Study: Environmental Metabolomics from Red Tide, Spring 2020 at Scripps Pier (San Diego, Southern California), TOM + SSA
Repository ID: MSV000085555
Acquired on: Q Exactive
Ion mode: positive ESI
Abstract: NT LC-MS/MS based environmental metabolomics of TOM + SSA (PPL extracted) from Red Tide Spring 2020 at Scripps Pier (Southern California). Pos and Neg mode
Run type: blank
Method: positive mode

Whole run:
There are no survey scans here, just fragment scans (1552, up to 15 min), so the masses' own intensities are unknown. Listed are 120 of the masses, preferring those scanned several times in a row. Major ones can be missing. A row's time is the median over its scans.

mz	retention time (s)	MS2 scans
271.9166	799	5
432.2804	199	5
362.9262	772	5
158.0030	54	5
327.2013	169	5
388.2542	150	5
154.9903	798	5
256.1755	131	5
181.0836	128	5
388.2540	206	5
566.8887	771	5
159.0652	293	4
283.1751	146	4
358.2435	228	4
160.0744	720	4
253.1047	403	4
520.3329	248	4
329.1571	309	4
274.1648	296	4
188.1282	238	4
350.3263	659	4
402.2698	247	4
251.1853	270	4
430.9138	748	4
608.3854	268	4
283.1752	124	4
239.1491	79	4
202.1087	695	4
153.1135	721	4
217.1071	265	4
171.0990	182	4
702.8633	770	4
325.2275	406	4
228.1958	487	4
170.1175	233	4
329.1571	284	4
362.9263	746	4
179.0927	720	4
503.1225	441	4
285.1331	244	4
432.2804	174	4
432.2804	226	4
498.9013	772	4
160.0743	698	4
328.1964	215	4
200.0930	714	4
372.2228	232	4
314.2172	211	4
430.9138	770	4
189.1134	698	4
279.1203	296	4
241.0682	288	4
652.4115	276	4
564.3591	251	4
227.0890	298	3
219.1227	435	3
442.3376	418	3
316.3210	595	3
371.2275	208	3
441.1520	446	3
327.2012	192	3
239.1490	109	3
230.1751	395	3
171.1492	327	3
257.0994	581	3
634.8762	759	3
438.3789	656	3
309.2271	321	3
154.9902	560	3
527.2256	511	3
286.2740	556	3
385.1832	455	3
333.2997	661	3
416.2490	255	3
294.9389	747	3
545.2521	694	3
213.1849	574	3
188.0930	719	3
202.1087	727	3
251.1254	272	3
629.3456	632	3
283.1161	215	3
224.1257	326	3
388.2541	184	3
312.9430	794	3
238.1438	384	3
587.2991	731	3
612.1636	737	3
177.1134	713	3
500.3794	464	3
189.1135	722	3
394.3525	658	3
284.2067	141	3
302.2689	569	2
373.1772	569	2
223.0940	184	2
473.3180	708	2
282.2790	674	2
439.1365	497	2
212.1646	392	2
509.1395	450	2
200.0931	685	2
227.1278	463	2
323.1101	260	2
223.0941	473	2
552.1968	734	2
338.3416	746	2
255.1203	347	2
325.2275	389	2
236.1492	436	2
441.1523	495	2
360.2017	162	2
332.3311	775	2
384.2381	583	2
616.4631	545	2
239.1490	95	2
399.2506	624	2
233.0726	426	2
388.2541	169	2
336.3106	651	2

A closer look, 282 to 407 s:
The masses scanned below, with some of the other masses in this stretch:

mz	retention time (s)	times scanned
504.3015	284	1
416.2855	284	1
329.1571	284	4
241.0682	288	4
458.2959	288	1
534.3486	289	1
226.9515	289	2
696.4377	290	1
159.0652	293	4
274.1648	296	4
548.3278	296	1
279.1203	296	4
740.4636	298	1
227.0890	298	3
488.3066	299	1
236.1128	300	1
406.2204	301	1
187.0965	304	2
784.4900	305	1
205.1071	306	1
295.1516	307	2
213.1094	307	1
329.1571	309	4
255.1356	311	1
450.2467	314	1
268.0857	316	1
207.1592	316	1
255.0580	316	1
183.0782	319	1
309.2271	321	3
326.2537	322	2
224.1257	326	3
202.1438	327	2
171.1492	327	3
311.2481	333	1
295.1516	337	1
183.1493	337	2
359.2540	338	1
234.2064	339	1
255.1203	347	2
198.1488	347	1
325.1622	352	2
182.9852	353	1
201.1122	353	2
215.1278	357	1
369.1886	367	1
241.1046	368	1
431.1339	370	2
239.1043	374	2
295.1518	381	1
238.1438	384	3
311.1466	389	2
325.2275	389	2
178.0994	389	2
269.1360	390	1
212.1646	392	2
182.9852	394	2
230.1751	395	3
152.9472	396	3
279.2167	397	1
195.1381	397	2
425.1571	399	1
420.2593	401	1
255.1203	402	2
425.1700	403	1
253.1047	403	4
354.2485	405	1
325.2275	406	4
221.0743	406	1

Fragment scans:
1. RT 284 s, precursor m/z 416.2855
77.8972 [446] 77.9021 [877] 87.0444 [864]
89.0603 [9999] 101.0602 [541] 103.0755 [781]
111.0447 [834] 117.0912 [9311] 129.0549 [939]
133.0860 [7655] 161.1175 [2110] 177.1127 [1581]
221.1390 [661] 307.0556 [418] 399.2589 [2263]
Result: Likely 3,6,9,12,15,18,21,24-octaoxahexacosan-1-ol, CCOCCOCCOCCOCCOCCOCCOCCOCCO (C18H38O9, [M+NH4]+). Likely class: Organooxygen compounds.
Structure candidates for C18H38O9 [M+NH4]+, most likely first:
3,6,9,12,15,18,21,24-octaoxahexacosan-1-ol, CCOCCOCCOCCOCCOCCOCCOCCOCCO 71%
not listed 29%
Peak assignments:
221.1390 C10H21O5+
177.1127 C8H17O4+
161.1175 C8H17O3+ (piece *CCOCCOCCOCC)
133.0860 C6H13O3+
129.0549 C6H9O3+
117.0912 C6H13O2+ (piece *CCOCCOCC)
111.0447 C6H7O2+
103.0755 C5H11O2+ (piece *COCCOCC)
101.0602 C5H9O2+
89.0603 C4H9O2+
87.0444 C4H7O2+

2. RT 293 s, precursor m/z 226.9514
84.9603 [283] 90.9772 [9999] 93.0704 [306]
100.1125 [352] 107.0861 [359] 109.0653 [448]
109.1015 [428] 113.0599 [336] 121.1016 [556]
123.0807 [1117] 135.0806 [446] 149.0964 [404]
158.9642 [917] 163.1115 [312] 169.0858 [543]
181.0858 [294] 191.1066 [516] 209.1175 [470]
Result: Not annotated.

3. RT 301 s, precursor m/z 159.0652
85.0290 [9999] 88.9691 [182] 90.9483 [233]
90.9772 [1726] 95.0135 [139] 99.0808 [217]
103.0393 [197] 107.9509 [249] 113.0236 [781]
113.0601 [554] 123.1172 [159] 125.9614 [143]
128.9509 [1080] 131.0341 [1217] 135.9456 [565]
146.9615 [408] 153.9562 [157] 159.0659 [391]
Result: Likely formula C7H10O4 ([M+H]+, ion C7H11O4+).
Peak assignments:
159.0659 C7H11O4+ (precursor)
131.0341 C5H7O4+ (loss of C2H4)
113.0601 C6H9O2+ (loss of CH2O2)
113.0236 C5H5O3+ (loss of C2H6O)
85.0290 C4H5O2+ (loss of C3H6O2)

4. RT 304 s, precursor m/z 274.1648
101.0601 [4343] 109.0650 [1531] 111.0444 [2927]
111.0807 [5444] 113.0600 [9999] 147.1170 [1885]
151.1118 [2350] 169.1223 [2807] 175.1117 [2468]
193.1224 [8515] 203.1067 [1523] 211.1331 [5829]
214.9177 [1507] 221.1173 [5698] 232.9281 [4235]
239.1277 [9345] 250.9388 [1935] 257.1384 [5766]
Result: Likely formula C13H20O5 ([M+NH4]+, ion C13H24NO5+).
Structure candidates for C13H20O5 [M+NH4]+, most likely first:
CC1CC(C)(C2OC(=O)C(C)C(O)C2C)OC1=O 37%
CC(=O)C1(C)CC2(O)CC(C)(C(C)=O)OC2(C)O1 8%
not listed 55%
Peak assignments:
257.1384 C13H21O5+ (loss of NH3)
239.1277 C13H19O4+ (loss of H2O + NH3)
221.1173 C13H17O3+ (loss of 2 H2O + NH3)
211.1331 C12H19O3+ (loss of CH5NO2)
203.1067 C13H15O2+
193.1224 C12H17O2+
175.1117 C12H15O+
169.1223 C10H17O2+
151.1118 C10H15O+
147.1170 C11H15+
113.0600 C6H9O2+
111.0807 C7H11O+
111.0444 C6H7O2+
109.0650 C7H9O+
101.0601 C5H9O2+

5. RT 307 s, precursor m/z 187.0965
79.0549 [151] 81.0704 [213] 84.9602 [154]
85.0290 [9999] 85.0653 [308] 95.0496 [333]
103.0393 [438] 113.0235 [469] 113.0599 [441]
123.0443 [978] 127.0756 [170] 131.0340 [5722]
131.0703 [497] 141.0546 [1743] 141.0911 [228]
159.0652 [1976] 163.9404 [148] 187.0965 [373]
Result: Ion formula C9H15O4+; adduct and structure open.
Peak assignments:
187.0965 C9H15O4+ (precursor)
159.0652 C7H11O4+ (loss of C2H4)
141.0546 C7H9O3+ (loss of C2H6O)
131.0703 C6H11O3+ (loss of C3H4O)
131.0340 C5H7O4+ (loss of C4H8)
123.0443 C7H7O2+
113.0599 C6H9O2+ (loss of C3H6O2)
113.0235 C5H5O3+ (loss of C4H10O)
103.0393 C4H7O3+ (loss of C5H8O)
85.0290 C4H5O2+

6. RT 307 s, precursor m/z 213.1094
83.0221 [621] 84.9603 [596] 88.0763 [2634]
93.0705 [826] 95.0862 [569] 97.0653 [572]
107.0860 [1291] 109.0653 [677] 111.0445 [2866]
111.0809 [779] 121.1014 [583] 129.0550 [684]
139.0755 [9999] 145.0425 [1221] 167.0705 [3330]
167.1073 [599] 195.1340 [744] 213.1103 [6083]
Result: Not annotated.

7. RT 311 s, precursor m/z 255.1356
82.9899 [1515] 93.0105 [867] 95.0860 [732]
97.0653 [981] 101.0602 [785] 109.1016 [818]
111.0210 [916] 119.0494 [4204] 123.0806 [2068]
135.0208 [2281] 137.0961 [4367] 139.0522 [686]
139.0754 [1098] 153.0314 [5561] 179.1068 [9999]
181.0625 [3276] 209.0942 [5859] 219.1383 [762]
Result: Losses from the precursor: C2H6O to 209.0942. Low-mass fragments fit 137.0961 C9H13O+, 123.0806 C8H11O+, 109.1016 C8H13+, 101.0602 C5H9O2+, 97.0653 C6H9O+, 95.0860 C7H11+. Candidate ion formulas, none certain: C15H20NaO2+, score 0.11.

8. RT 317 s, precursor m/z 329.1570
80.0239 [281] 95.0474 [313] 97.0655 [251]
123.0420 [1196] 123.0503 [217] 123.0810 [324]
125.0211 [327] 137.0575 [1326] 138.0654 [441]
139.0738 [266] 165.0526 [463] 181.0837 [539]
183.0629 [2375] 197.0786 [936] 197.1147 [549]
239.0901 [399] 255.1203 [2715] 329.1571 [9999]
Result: Likely formula C14H26O7 ([M+Na]+, ion C14H26NaO7+).
Peak assignments:
329.1571 C14H26NaO7+ (precursor)
255.1203 C11H20NaO5+ (loss of C3H6O2)
239.0901 C10H16NaO5+ (loss of C4H10O2)
197.1147 C9H18NaO3+
197.0786 C8H14NaO4+
183.0629 C7H12NaO4+
181.0837 C8H14NaO3+
165.0526 C7H10NaO3+
139.0738 C6H12NaO2+
137.0575 C6H10NaO2+
125.0211 C4H6NaO3+
123.0810 C8H11O+
123.0420 C5H8NaO2+
97.0655 C6H9O+
95.0474 C4H8NaO+

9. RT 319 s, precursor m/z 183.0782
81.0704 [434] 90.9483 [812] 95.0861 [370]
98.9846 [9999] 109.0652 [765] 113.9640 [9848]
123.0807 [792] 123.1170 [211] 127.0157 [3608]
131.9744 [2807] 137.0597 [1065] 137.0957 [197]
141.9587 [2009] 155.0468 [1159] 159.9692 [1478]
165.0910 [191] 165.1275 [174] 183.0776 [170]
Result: Ion formula C6H16O4P+; adduct and structure open. This scan alone may not settle the call. Some main peaks are unassigned, so the spectrum may be mixed.

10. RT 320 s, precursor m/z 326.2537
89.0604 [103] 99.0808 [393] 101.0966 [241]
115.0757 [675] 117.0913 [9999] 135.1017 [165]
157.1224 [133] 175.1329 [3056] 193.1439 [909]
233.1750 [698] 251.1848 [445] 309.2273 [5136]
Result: Tentatively PPG (5), CC(O)COC(C)COC(C)COC(C)COC(C)CO or a related isomer (C15H32O6, [M+NH4]+). Likely class: Organooxygen compounds.
Structure candidates for C15H32O6 [M+NH4]+, most likely first:
PPG (5), CC(O)COC(C)COC(C)COC(C)COC(C)CO 33%
OCCCOCCCOCCCOCCCOCCCO 22%
CC(O)COCC(C)OCC(C)OCC(C)OCC(C)O (in silico) 6%
CC(O)COC(C)COCC(C)OCC(C)OCC(C)O 4%
CC(O)COCC(C)OC(C)COCC(C)OC(C)CO 3%
not listed 32%
Peak assignments:
309.2273 C15H33O6+ (loss of NH3)
233.1750 C12H25O4+
193.1439 C9H21O4+
175.1329 C9H19O3+
117.0913 C6H13O2+
115.0757 C6H11O2+

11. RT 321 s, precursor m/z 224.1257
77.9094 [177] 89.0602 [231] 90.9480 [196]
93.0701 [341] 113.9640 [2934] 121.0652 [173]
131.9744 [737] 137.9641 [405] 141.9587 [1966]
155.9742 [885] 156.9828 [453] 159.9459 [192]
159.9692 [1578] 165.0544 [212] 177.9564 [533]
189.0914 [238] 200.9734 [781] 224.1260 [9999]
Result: Ion formula C10H19NNaO3+; adduct and structure open. Another ion of the same compound would help confirm this.

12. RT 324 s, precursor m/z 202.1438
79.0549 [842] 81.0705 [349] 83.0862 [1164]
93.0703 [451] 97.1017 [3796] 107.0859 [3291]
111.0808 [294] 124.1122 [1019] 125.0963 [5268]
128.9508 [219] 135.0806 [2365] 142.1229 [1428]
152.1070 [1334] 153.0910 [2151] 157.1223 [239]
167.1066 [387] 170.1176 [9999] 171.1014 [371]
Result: Likely formula C10H19NO3 ([M+H]+, ion C10H20NO3+). Likely class: Fatty Acyls.
Structure candidates for C10H19NO3 [M+H]+, most likely first:
methyl 9-amino-9-oxononanoate, COC(=O)CCCCCCCC(N)=O 42%
10-amino-10-oxodecanoic acid, NC(=O)CCCCCCCCC(=O)O 3%
8-amino-3,6-dimethyl-8-oxooctanoic acid, CC(CCC(C)CC(=O)O)CC(N)=O 3%
not listed 52%
Peak assignments:
170.1176 C9H16NO2+ (loss of CH4O)
153.0910 C9H13O2+
152.1070 C9H14NO+
142.1229 C8H16NO+ (loss of C2H4O2)
135.0806 C9H11O+
125.0963 C8H13O+ (loss of C2H7NO2)
124.1122 C8H14N+ (loss of C2H6O3)
107.0859 C8H11+
97.1017 C7H13+
93.0703 C7H9+
83.0862 C6H11+
79.0549 C6H7+

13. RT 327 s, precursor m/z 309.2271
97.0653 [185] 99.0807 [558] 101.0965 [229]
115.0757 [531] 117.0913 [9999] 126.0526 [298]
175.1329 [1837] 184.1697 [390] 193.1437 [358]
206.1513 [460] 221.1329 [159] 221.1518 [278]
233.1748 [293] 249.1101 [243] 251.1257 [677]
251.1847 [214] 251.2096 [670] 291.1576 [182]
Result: Comes out with scan 10, and the two masses fit one molecule, C15H32O6, as [M+NH4]+ there and [M+H]+ here. The ion is then C15H33O6+.
Structure candidates for C15H32O6 [M+H]+, most likely first:
PPG (5), CC(O)COC(C)COC(C)COC(C)COC(C)CO 20%
OCCCOCCCOCCCOCCCOCCCO 10%
CC(O)COCC(C)OC(C)COCC(C)OC(C)CO 8%
CC(O)COC(C)COCC(C)OCC(C)OCC(C)O 5%
CC(O)COCC(C)OCC(C)OCC(C)OCC(C)O (in silico) 3%
not listed 54%
Peak assignments:
175.1329 C9H19O3+
117.0913 C6H13O2+
115.0757 C6H11O2+
99.0807 C6H11O+

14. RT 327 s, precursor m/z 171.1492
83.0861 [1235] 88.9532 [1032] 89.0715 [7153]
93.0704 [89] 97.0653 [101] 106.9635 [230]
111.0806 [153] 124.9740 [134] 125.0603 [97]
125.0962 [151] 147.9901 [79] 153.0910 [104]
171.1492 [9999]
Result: Likely formula C9H18N2O ([M+H]+, ion C9H19N2O+).
Structure candidates for C9H18N2O [M+H]+, most likely first:
2-amino-N-cyclohexylpropanamide, CC(N)C(=O)NC1CCCCC1 8%
2-(methylamino)-N-(1-methylcyclopentyl)acetamide, CNCC(=O)NC1(C)CCCC1 4%
1-Cyclohexyl-3-ethylurea, CCNC(=O)NC1CCCCC1 4%
not listed 84%
Peak assignments:
171.1492 C9H19N2O+ (precursor)
89.0715 C3H9N2O+ (loss of C6H10)
83.0861 C6H11+ (loss of C3H8N2O)

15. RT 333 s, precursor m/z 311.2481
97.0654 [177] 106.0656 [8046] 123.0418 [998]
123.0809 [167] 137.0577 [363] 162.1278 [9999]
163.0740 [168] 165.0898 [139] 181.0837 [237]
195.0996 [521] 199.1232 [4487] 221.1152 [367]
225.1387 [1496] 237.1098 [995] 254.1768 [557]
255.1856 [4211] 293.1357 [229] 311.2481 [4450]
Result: [M+H]+ of C21H30N2; best candidate, uncertain: N-butan-2-yl-4-[[4-(butan-2-ylamino)phenyl]methyl]aniline, CCC(C)Nc1ccc(Cc2ccc(NC(C)CC)cc2)cc1. Likely class: Benzene and substituted derivatives.
Structure candidates for C21H30N2 [M+H]+, most likely first:
N-butan-2-yl-4-[[4-(butan-2-ylamino)phenyl]methyl]aniline, CCC(C)Nc1ccc(Cc2ccc(NC(C)CC)cc2)cc1 68%
4-[(4-amino-3-butan-2-ylphenyl)methyl]-2-butan-2-ylaniline, CCC(C)c1cc(Cc2ccc(N)c(C(C)CC)c2)ccc1N 4%
not listed 28%
Peak assignments:
311.2481 C21H31N2+ (precursor)
255.1856 C17H23N2+ (loss of C4H8)
225.1387 C15H17N2+ (loss of C6H14)
199.1232 C13H15N2+
162.1278 C11H16N+
106.0656 C7H8N+

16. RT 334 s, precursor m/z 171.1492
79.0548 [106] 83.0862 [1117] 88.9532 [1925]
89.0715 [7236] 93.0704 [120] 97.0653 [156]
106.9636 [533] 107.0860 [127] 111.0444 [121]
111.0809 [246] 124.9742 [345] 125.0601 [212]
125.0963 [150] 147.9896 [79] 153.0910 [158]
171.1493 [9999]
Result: Likely formula C9H18N2O ([M+H]+, ion C9H19N2O+).
Peak assignments:
171.1493 C9H19N2O+ (precursor)
89.0715 C3H9N2O+ (loss of C6H10)
83.0862 C6H11+ (loss of C3H8N2O)

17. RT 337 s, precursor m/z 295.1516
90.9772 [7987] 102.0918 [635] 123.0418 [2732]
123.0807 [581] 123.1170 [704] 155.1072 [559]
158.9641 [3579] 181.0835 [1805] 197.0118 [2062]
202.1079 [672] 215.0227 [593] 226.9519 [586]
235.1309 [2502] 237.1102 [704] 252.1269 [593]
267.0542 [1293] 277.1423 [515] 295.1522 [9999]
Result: Losses from the precursor: C2H4O2 to 235.1309. Low-mass fragments fit 155.1072 C9H15O2+, 123.1170 C9H15+, 123.0807 C8H11O+, 102.0918 C5H12NO+.

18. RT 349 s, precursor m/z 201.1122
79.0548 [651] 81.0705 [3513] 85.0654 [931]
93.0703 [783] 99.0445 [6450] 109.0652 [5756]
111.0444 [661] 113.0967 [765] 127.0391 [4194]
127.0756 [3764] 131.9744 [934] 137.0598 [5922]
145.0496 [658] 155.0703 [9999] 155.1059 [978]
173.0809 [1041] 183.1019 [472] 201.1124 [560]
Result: Ion formula C10H17O4+; adduct and structure open.
Peak assignments:
201.1124 C10H17O4+ (precursor)
183.1019 C10H15O3+ (loss of H2O)
173.0809 C8H13O4+ (loss of C2H4)
155.0703 C8H11O3+ (loss of C2H6O)
145.0496 C6H9O4+ (loss of C4H8)
137.0598 C8H9O2+
127.0756 C7H11O2+ (loss of C3H6O2)
127.0391 C6H7O3+ (loss of C4H10O)
113.0967 C7H13O+ (loss of C3H4O3)
111.0444 C6H7O2+ (loss of C4H10O2)
109.0652 C7H9O+ (loss of C3H8O3)
99.0445 C5H7O2+
93.0703 C7H9+
85.0654 C5H9O+
81.0705 C6H9+
79.0548 C6H7+

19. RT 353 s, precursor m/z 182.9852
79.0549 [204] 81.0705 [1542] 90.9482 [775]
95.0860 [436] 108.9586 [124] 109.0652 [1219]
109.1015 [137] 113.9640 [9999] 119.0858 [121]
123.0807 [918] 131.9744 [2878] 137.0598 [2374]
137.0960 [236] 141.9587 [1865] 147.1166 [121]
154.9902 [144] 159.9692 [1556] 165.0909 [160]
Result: No annotation.

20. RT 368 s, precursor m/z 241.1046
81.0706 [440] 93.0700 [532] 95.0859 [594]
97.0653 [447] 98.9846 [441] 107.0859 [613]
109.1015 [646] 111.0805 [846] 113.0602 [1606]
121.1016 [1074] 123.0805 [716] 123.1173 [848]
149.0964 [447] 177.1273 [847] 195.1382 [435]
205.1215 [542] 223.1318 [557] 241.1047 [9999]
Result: Low-mass fragments fit 113.0602 C6H9O2+, 111.0805 C7H11O+, 109.1015 C8H13+, 97.0653 C6H9O+, 95.0859 C7H11+, 81.0706 C6H9+. Candidate ion formulas, none certain: C10H18NaO5+, score 0.10.

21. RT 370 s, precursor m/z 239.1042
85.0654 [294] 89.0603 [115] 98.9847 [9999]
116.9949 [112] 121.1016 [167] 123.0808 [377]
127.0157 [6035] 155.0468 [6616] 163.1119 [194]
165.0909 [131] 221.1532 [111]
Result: Likely formula C9H19O5P ([M+H]+, ion C9H20O5P+). Likely class: Organic phosphoric acids and derivatives.
Structure candidates for C9H19O5P [M+H]+, most likely first:
CCOP(=O)(OCC)OCC=C(C)CO (in silico) 13%
not listed 87%
Peak assignments:
155.0468 C4H12O4P+ (loss of C5H8O)
127.0157 C2H8O4P+
98.9847 H4O4P+

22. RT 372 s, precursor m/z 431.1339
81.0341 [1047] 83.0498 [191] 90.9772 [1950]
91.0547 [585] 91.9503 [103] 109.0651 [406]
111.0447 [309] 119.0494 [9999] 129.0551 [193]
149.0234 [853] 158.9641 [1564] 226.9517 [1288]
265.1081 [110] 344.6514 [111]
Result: Likely formula C22H22O9 ([M+H]+, ion C22H23O9+). Likely class: Benzene and substituted derivatives.
Peak assignments:
149.0234 C8H5O3+
119.0494 C8H7O+
109.0651 C7H9O+
91.0547 C7H7+
81.0341 C5H5O+

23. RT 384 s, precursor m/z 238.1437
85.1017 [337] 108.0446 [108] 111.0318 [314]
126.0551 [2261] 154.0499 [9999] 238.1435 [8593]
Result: Likely formula C13H19NO3 ([M+H]+, ion C13H20NO3+).
Peak assignments:
238.1435 C13H20NO3+ (precursor)
154.0499 C7H8NO3+ (loss of C6H12)
126.0551 C6H8NO2+

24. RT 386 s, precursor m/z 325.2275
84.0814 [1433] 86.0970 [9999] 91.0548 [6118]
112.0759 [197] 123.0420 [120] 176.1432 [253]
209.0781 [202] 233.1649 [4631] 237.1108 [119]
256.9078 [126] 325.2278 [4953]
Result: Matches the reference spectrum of Denatonium. Formula C21H29N2O, ion [M]+, structure c1ccc(C)c(NC(=O)C[N+](CC)(CC)Cc2ccccc2)c1C. (Carboxylic acids and derivatives).
Peak assignments:
325.2278 C21H29N2O+ (precursor)
233.1649 C14H21N2O+ (loss of C7H8)
112.0759 C6H10NO+
91.0548 C7H7+ benzyl/tropylium
86.0970 C5H12N+
84.0814 C5H10N+

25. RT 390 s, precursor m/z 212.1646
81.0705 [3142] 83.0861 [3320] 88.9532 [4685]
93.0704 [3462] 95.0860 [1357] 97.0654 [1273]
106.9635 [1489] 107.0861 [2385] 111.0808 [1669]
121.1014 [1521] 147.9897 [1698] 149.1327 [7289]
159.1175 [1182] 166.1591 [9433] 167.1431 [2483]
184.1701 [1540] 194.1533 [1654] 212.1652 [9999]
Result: Ion formula C12H22NO2+; adduct and structure open.
Structure candidates, most likely first:
azacyclotridecane-2,13-dione, O=C1CCCCCCCCCCC(=O)N1 as [M+H]+ 16%
12-amino-12-oxododecanoic acid, NC(=O)CCCCCCCCCCC(=O)O as [M+H-H2O]+ (in silico) 9%
not listed 75%
Peak assignments:
212.1652 C12H22NO2+ (precursor)
184.1701 C11H22NO+ (loss of CO)
167.1431 C11H19O+ (loss of CH3NO)
166.1591 C11H20N+ (loss of CH2O2)
159.1175 C12H15+ (loss of 2 H2O + NH3)
149.1327 C11H17+ (loss of CH5NO2)
121.1014 C9H13+ (loss of C3H9NO2)
111.0808 C7H11O+
107.0861 C8H11+
97.0654 C6H9O+
95.0860 C7H11+
93.0704 C7H9+
83.0861 C6H11+
81.0705 C6H9+

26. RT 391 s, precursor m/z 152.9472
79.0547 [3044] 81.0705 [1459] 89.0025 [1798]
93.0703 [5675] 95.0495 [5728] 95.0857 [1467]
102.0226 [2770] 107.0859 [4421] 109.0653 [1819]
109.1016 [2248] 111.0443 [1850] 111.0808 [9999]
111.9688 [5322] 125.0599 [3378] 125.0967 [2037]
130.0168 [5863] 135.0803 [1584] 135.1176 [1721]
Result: Unknown.

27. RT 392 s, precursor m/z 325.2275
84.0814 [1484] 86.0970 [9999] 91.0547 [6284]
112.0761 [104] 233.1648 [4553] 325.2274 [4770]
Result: C21H29N2O, seen as [M]+. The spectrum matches Denatonium, CC[N+](CC)(CC(=O)Nc1c(C)cccc1C)Cc1ccccc1 (MSI level 2). Compound class: Organic acids and derivatives > Carboxylic acids and derivatives.
Peak assignments:
325.2274 C21H29N2O+ (precursor)
233.1648 C14H21N2O+ (loss of C7H8)
112.0761 C6H10NO+
91.0547 C7H7+ benzyl/tropylium
86.0970 C5H12N+
84.0814 C5H10N+

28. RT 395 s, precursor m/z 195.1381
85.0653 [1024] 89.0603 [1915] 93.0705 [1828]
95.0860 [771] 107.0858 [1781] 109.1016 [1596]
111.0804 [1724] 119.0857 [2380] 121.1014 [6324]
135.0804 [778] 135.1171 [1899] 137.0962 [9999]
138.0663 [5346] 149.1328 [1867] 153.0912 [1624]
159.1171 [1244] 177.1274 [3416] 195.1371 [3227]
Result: Likely formula C12H18O2 ([M+H]+, ion C12H19O2+).
Peak assignments:
195.1371 C12H19O2+ (precursor)
177.1274 C12H17O+ (loss of H2O)
159.1171 C12H15+ (loss of 2 H2O)
153.0912 C9H13O2+ (loss of C3H6)
149.1328 C11H17+ (loss of CH2O2)
137.0962 C9H13O+ (loss of C3H6O)
135.1171 C10H15+ (loss of C2H4O2)
135.0804 C9H11O+ (loss of C3H8O)
121.1014 C9H13+ (loss of C3H6O2)
119.0857 C9H11+ (loss of C3H8O2)
111.0804 C7H11O+ (loss of C5H8O)
109.1016 C8H13+ (loss of C4H6O2)
107.0858 C8H11+ (loss of C4H8O2)
95.0860 C7H11+
93.0705 C7H9+
85.0653 C5H9O+

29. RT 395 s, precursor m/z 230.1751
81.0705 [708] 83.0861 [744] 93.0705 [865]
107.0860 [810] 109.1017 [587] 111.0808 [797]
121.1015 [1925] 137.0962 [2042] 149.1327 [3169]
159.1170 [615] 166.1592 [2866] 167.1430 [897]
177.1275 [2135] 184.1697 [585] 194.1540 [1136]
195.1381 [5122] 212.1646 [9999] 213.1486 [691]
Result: Likely formula C12H23NO3 ([M+H]+, ion C12H24NO3+). Likely class: Fatty Acyls.
Structure candidates for C12H23NO3 [M+H]+, most likely first:
12-amino-12-oxododecanoic acid, NC(=O)CCCCCCCCCCC(=O)O (in silico) 21%
not listed 79%
Peak assignments:
213.1486 C12H21O3+ (loss of NH3)
212.1646 C12H22NO2+ (loss of H2O)
195.1381 C12H19O2+ (loss of H2O + NH3)
194.1540 C12H20NO+ (loss of 2 H2O)
184.1697 C11H22NO+ (loss of CH2O2)
177.1275 C12H17O+ (loss of 2 H2O + NH3)
167.1430 C11H19O+ (loss of CH5NO2)
166.1592 C11H20N+ (loss of CH2O2 + H2O)
159.1170 C12H15+
149.1327 C11H17+
137.0962 C9H13O+
121.1015 C9H13+
111.0808 C7H11O+
109.1017 C8H13+
107.0860 C8H11+
93.0705 C7H9+
83.0861 C6H11+
81.0705 C6H9+

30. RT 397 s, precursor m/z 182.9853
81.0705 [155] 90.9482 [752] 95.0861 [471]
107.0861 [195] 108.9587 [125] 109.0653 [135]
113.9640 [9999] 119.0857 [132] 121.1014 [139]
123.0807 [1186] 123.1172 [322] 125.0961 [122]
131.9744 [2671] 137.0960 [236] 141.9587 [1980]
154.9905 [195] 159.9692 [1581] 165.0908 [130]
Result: Reads as inorganic or metal-containing ion. This scan alone may not settle the call.

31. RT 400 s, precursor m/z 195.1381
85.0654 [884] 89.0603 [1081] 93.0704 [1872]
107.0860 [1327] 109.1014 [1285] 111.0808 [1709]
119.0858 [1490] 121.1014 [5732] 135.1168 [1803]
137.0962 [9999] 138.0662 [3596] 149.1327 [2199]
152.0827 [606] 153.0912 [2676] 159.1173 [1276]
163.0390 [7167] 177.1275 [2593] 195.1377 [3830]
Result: Ion formula C12H19O2+; adduct and structure open.
Peak assignments:
195.1377 C12H19O2+ (precursor)
177.1275 C12H17O+ (loss of H2O)
159.1173 C12H15+ (loss of 2 H2O)
153.0912 C9H13O2+ (loss of C3H6)
149.1327 C11H17+ (loss of CH2O2)
137.0962 C9H13O+ (loss of C3H6O)
135.1168 C10H15+ (loss of C2H4O2)
121.1014 C9H13+ (loss of C3H6O2)
119.0858 C9H11+ (loss of C3H8O2)
111.0808 C7H11O+ (loss of C5H8O)
109.1014 C8H13+ (loss of C4H6O2)
107.0860 C8H11+ (loss of C4H8O2)
93.0704 C7H9+
85.0654 C5H9O+

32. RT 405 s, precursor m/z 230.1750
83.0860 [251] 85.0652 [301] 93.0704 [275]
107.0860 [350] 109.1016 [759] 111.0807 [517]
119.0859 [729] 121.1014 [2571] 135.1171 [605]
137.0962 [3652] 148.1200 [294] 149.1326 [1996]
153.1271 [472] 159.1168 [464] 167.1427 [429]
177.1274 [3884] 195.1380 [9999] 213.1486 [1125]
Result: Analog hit: 2-((1S)-1-Hydroxypentyl)-4-methoxy-2,3-dihydropyran-6-one | CCCCC(O)C1CC(OC)=CC(=O)O1 | [M+NH4]+ | delta -1.9793 | +CH2 -O. (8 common, 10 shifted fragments) Ion C12H24NO3+, neutral C12H20O3. The formula is firmer than the structure.
Peak assignments:
213.1486 C12H21O3+ (loss of NH3)
195.1380 C12H19O2+ (loss of H2O + NH3)
177.1274 C12H17O+ (loss of 2 H2O + NH3)
167.1427 C11H19O+ (loss of CH5NO2)
153.1271 C10H17O+ (loss of C2H7NO2)
149.1326 C11H17+
137.0962 C9H13O+
135.1171 C10H15+
121.1014 C9H13+
119.0859 C9H11+
111.0807 C7H11O+
109.1016 C8H13+
107.0860 C8H11+
93.0704 C7H9+
85.0652 C5H9O+
83.0860 C6H11+

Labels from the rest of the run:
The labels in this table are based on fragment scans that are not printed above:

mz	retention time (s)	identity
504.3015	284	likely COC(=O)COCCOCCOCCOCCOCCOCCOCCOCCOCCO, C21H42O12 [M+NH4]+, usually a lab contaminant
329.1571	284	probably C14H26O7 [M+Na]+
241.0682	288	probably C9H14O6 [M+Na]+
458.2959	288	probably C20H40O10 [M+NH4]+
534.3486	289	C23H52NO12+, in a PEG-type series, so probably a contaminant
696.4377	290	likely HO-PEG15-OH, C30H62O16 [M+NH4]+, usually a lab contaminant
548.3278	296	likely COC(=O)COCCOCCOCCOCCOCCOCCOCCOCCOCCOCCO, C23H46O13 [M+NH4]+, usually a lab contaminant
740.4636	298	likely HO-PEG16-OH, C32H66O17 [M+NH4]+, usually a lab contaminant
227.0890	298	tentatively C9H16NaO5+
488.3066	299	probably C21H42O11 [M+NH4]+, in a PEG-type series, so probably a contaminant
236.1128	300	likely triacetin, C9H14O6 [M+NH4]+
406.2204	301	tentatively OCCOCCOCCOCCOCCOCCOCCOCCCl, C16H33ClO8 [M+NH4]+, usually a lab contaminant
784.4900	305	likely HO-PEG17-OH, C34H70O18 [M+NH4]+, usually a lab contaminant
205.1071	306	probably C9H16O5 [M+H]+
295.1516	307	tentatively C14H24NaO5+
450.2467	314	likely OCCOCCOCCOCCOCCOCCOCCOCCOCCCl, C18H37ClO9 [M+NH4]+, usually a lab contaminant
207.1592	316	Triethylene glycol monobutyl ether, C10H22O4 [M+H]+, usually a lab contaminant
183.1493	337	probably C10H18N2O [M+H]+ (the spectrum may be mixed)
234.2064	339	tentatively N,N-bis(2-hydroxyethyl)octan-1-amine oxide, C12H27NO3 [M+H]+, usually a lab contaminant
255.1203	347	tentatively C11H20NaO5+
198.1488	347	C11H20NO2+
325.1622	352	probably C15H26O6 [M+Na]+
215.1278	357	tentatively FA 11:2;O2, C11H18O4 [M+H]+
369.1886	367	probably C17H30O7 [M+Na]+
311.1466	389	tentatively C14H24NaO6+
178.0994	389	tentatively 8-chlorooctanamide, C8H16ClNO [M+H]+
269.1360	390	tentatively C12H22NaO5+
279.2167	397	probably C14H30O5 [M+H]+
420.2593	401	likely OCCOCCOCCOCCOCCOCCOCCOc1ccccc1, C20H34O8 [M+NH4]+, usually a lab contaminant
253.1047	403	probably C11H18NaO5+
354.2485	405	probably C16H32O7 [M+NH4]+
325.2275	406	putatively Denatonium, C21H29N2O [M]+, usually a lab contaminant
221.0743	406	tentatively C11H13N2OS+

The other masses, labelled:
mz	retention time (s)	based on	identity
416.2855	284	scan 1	likely 3,6,9,12,15,18,21,24-octaoxahexacosan-1-ol, C18H38O9 [M+NH4]+, usually a lab contaminant
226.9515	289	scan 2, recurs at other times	unlabelled (perhaps background, or a peak's tail)
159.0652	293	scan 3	probably C7H10O4 [M+H]+
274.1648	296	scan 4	probably C13H20O5 [M+NH4]+
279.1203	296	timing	probably [M+Na]+ of the molecule that gives 274.1648 (C13H20O5)
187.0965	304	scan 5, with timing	probably [M+H-H2O]+ of the molecule that gives 205.1071 (C9H16O5)
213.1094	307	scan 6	unlabelled
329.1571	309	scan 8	probably C14H26O7 [M+Na]+
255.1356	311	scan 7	unlabelled
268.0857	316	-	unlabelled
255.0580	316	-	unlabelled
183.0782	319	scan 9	probably C6H16O4P+ (the spectrum may be mixed)
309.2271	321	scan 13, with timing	probably [M+H]+ of the molecule that gives 326.2537 (tentatively PPG (5) or an isomer), usually a lab contaminant
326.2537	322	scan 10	tentatively PPG (5) or an isomer, C15H32O6 [M+NH4]+, usually a lab contaminant
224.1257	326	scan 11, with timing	probably [M+Na]+ of the molecule that gives 202.1438 (C10H19NO3)
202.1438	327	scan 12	probably C10H19NO3 [M+H]+
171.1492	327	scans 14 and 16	probably C9H18N2O [M+H]+
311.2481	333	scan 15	tentatively N-butan-2-yl-4-[[4-(butan-2-ylamino)phenyl]methyl]aniline, C21H30N2 [M+H]+, usually a lab contaminant
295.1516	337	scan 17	unlabelled
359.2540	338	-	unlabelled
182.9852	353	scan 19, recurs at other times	unlabelled (perhaps background, or a peak's tail)
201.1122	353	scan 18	C10H17O4+
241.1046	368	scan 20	unlabelled
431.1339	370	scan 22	probably C22H22O9 [M+H]+
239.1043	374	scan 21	probably C9H19O5P [M+H]+
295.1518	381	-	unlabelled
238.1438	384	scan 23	probably C13H19NO3 [M+H]+
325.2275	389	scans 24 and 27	putatively Denatonium, C21H29N2O [M]+, usually a lab contaminant
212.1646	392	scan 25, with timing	probably [M+NH4]+ of the molecule that gives 195.1381 (C12H18O2)
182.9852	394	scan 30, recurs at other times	probably an inorganic or metal-containing ion (perhaps background, or a peak's tail)
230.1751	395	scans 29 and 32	probably C12H23NO3 [M+H]+
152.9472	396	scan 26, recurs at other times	unlabelled (perhaps background, or a peak's tail)
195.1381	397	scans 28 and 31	probably C12H18O2 [M+H]+
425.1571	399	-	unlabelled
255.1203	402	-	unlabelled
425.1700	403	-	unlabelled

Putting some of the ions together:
- At 296 s, 2 masses probably come from one molecule, C13H20O5: 274.1648 [M+NH4]+ and 279.1203 [M+Na]+.
- At 306 s, 2 masses probably come from one molecule, C9H16O5: 205.1071 [M+H]+ and 187.0965 [M+H-H2O]+.
- At 322 s, 2 masses probably come from one molecule, tentatively PPG (5) or an isomer (C15H32O6), usually a lab contaminant: 326.2537 [M+NH4]+ and 309.2271 [M+H]+.
- At 327 s, 2 masses probably come from one molecule, C10H19NO3: 202.1438 [M+H]+ and 224.1257 [M+Na]+.
- At 397 s, 2 masses probably come from one molecule, C12H18O2: 195.1381 [M+H]+ and 212.1646 [M+NH4]+.